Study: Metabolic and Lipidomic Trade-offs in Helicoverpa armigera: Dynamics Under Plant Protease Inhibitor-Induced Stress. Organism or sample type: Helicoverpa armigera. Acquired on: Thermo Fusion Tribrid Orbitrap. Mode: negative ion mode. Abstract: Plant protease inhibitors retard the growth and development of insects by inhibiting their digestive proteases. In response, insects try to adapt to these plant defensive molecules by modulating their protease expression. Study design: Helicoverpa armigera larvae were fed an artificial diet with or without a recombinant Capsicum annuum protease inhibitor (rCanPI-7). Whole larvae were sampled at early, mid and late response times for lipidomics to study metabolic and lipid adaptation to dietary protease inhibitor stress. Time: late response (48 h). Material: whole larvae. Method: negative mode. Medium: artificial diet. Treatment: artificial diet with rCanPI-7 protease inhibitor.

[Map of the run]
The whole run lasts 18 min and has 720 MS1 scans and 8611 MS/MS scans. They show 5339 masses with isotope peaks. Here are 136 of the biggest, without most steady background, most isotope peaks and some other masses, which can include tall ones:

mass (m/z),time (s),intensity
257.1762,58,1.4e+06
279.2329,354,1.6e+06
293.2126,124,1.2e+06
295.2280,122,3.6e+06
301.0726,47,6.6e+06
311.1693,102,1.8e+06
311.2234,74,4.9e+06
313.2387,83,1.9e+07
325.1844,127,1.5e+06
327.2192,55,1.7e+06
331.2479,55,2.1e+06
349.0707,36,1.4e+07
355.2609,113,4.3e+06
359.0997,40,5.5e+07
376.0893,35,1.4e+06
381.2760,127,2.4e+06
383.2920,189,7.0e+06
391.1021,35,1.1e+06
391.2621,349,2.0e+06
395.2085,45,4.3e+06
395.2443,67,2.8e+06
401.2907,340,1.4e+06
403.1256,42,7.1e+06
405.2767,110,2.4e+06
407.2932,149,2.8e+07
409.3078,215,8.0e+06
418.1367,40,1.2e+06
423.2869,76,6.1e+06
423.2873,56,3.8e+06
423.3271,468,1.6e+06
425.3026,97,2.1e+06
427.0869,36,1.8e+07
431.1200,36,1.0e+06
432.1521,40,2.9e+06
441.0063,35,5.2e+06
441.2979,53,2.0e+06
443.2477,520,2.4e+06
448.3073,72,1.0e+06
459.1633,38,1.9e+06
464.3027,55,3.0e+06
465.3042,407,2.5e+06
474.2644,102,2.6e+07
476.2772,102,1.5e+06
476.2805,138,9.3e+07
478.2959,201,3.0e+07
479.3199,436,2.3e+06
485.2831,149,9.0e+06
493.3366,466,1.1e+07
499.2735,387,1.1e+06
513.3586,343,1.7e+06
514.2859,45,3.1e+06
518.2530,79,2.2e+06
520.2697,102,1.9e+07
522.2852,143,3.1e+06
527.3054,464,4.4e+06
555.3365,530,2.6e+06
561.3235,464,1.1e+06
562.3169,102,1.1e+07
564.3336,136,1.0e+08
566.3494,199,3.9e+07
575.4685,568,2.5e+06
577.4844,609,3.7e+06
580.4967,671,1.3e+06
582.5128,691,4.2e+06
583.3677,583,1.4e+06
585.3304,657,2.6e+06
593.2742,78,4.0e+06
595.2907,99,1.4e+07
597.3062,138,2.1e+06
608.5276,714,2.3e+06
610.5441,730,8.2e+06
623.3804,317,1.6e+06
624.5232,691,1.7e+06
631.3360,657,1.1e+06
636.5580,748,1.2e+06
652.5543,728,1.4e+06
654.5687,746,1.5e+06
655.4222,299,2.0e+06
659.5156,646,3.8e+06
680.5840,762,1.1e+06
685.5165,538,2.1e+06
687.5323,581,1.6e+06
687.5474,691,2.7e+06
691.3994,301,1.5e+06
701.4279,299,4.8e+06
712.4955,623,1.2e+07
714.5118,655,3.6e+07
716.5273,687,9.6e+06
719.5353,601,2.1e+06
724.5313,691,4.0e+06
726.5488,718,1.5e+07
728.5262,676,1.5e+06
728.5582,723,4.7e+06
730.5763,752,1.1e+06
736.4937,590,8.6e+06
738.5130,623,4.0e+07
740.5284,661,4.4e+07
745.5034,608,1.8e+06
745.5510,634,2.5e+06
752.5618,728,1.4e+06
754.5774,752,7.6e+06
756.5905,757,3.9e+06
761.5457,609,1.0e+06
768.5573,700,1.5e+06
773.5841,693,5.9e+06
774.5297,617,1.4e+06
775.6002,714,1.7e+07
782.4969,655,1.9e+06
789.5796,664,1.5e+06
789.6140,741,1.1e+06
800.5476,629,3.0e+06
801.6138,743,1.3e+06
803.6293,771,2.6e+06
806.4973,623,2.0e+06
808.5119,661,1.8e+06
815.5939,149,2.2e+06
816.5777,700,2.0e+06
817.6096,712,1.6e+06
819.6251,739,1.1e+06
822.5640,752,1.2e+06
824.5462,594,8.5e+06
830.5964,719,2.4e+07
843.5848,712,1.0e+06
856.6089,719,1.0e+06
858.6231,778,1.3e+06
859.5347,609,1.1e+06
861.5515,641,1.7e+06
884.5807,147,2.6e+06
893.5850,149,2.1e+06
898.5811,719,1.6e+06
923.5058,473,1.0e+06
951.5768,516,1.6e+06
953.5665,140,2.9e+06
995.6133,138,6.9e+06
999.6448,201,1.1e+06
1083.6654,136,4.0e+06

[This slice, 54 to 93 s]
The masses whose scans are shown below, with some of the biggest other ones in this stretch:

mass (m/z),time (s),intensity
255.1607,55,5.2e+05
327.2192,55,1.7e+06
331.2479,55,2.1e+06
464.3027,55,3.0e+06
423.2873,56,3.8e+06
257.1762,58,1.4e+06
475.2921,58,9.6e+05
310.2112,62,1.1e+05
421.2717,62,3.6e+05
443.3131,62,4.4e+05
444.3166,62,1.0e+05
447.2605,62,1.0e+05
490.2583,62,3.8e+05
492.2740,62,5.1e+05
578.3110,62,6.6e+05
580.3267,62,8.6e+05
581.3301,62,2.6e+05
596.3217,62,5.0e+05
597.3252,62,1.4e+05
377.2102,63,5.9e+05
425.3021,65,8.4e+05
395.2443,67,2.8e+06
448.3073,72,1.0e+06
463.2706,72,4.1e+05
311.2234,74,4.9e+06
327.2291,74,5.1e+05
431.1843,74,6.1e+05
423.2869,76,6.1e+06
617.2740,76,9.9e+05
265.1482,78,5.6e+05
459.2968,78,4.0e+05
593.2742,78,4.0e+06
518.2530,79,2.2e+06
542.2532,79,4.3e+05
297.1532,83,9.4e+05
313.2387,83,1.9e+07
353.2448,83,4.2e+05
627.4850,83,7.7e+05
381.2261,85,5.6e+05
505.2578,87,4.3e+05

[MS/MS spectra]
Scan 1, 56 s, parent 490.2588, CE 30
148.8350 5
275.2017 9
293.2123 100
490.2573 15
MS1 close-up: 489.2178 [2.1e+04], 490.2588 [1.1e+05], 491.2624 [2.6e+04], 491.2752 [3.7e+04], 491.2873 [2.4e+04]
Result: Fragments: 293.2123 C18H29O3-, 275.2017 C18H27O2-. Composition C23H41NO8P-; not identified further.

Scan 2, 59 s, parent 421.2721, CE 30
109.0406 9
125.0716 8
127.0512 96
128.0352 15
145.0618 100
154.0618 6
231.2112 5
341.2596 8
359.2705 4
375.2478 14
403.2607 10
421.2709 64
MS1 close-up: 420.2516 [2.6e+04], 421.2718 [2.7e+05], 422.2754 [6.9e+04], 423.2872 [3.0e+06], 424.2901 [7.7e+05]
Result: C23H37N2O5-; most likely C23H38N2O5 as [M-H]-. No structure assigned.

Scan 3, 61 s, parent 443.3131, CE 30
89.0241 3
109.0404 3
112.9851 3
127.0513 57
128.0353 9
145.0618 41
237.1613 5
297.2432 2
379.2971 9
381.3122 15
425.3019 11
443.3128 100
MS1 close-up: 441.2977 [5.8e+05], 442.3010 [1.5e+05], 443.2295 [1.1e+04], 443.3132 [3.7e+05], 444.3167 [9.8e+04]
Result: Fragments: 145.0618 C5H9N2O3-, 127.0513 C5H7N2O2-. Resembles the [M-H]- spectrum of Gln-DCA (CC(CCC(=O)NC(CCC(N)=O)C(=O)O)C1CCC2C3CCC4CC(O)CCC4(C)C3CC(O)C12C, m/z 519.3440); the precursor differs by -C6H4. That gives C23H44N2O6 ([M-H]-). The formula is firmer than the structure.

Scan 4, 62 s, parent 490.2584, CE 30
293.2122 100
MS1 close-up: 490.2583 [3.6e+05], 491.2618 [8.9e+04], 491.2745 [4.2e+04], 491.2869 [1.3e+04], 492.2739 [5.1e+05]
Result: Composition C23H41NO8P-; not identified further.

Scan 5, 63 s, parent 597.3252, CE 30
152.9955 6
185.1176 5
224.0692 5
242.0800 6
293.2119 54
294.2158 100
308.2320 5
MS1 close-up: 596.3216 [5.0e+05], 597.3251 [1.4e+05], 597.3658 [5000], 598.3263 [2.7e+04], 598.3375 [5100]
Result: Ion formula probably C27H51NO11P-. The selected precursor is its M+1 isotope peak.

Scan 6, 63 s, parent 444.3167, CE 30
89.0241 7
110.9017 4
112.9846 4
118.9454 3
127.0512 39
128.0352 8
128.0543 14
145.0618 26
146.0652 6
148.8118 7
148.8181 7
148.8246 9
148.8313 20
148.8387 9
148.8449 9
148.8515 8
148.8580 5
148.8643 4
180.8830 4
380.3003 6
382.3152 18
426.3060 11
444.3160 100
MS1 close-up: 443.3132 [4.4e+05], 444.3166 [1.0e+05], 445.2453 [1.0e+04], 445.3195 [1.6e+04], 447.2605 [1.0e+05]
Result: Mass differences fit H2O to 426.3060, CH2O2 + H2O to 380.3003. Composition C23H43N2O6-; not identified further. The selected precursor is its M+1 isotope peak.

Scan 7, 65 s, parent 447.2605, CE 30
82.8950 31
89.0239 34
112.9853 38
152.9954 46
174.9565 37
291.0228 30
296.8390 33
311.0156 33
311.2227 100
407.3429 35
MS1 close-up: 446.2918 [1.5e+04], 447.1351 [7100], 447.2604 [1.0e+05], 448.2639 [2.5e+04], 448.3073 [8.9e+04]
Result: Ion formula probably C22H39O9-. This ion alone may not settle the call.

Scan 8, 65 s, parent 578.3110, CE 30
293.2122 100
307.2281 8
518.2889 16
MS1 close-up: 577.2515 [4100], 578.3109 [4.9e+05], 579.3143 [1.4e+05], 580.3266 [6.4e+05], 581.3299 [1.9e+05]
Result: Mass differences fit C2H4O2 to 518.2889. Fragments: 518.2889 C25H45NO8P-, 293.2122 C18H29O3-. A weak lead: LPC 18:3;O, C26H48NO8P, [M+HCOO]-.

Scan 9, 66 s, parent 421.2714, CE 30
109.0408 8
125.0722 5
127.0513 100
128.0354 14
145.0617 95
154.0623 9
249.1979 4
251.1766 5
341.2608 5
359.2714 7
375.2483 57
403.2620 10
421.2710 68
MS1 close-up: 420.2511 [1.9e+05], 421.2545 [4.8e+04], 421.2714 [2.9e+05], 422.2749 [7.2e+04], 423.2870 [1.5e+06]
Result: C23H37N2O5-; most likely C23H38N2O5 as [M-H]-. No structure assigned.

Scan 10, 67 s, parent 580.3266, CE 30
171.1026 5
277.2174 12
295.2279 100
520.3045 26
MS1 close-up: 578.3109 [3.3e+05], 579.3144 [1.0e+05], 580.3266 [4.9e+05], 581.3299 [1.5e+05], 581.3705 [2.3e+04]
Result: Mass differences fit C2H4O2 to 520.3045. Assigned ions: 520.3045 C25H47NO8P-, 295.2279 C18H31O3-. A weak lead: LPC 18:2;O, C26H50NO8P, [M+HCOO]-.

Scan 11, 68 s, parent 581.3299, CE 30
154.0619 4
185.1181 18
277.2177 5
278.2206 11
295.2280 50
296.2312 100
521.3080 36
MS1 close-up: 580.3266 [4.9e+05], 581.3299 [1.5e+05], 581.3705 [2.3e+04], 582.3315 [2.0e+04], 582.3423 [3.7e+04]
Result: Mass differences fit C2H4O2 to 521.3080. Composition C27H51NO10P-; not identified further. The selected precursor is its M+1 isotope peak.

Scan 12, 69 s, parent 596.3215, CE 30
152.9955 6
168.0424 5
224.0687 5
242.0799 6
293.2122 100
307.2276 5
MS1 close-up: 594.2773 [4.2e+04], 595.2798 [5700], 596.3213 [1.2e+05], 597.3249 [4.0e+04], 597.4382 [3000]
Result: Peaks explained: 293.2122 C18H29O3-, 152.9955 C3H6O5P-. Ion formula probably C27H51NO11P-.

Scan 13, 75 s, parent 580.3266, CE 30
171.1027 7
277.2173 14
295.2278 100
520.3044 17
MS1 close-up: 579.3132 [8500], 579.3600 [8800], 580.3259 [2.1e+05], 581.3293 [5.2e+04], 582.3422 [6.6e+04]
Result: Mass differences fit C2H4O2 to 520.3044. A weak lead: LPC 18:2;O, C26H50NO8P, [M+HCOO]-.

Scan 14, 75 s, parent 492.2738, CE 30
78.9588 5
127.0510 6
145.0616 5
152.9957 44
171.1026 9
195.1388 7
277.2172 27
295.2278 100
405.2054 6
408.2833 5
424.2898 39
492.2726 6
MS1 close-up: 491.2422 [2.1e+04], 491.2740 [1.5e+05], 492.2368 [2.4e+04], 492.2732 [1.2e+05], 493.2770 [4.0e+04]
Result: Ion formula probably C23H43NO8P-. This ion alone may not settle the call.

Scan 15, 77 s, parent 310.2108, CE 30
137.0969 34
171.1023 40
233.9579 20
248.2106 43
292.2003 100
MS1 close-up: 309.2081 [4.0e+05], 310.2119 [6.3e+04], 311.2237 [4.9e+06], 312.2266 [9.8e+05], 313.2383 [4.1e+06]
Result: Mass differences fit H2O to 292.2003. Composition C18H29O4-; not identified further. The selected precursor is its M+1 isotope peak.

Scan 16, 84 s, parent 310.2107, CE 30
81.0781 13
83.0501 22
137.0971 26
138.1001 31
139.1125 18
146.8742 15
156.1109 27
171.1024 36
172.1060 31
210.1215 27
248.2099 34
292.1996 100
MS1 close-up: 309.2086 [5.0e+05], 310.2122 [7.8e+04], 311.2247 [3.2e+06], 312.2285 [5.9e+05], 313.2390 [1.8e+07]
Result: Mass differences fit H2O to 292.1996. Composition C18H29O4-; not identified further. The selected precursor is its M+1 isotope peak.

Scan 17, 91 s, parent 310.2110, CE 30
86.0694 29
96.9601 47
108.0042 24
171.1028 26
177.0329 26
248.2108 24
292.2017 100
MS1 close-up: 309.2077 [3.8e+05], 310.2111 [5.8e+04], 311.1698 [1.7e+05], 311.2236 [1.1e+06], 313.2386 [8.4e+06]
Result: Composition C18H29O4-; not identified further. The selected precursor is its M+1 isotope peak.

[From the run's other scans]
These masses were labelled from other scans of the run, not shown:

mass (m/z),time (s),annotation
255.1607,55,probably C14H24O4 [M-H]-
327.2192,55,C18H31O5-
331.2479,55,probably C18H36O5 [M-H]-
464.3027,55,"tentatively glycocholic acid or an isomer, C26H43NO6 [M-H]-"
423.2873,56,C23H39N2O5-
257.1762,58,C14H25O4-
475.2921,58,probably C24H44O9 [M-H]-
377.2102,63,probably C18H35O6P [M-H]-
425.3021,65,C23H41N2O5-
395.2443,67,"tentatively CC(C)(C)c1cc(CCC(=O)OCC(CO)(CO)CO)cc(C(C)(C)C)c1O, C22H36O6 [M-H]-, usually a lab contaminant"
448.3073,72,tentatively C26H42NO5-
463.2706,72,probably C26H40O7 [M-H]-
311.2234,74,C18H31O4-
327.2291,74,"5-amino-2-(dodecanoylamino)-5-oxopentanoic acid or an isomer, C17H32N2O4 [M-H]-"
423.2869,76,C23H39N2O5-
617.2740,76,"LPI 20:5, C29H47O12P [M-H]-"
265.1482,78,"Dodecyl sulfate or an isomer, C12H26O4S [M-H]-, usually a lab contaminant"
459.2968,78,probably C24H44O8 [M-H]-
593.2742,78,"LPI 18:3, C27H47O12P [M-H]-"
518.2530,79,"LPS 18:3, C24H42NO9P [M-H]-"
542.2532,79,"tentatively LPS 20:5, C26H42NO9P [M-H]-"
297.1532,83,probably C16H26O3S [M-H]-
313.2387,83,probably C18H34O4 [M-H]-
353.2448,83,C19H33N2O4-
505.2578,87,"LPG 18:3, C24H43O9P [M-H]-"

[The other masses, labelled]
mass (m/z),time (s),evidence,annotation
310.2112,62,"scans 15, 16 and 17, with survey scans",probably an isotope peak of 309.2077
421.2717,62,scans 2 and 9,probably C23H38N2O5 [M-H]-
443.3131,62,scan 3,probably C23H44N2O6 [M-H]-
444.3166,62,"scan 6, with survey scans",probably an isotope peak of 443.3131
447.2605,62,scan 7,tentatively C22H39O9-
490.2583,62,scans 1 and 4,C23H41NO8P-
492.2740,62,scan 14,tentatively C23H43NO8P-
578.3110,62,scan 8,"tentatively LPC 18:3;O, C26H48NO8P [M+HCOO]-"
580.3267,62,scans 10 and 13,"tentatively LPC 18:2;O, C26H50NO8P [M+HCOO]-"
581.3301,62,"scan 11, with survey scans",probably an isotope peak of 580.3267
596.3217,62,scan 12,tentatively C27H51NO11P-
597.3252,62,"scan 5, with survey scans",probably an isotope peak of 596.3217
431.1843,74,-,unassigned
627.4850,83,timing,probably [2M-H]- of the molecule that gives 313.2387 (C18H34O4)
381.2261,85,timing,probably [M-H+HCOONa]- of the molecule that gives 313.2387 (C18H34O4)

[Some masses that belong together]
- At 83 s, 3 masses probably come from one molecule, C18H34O4: 313.2387 [M-H]-, 381.2261 [M-H+HCOONa]- and 627.4850 [2M-H]-.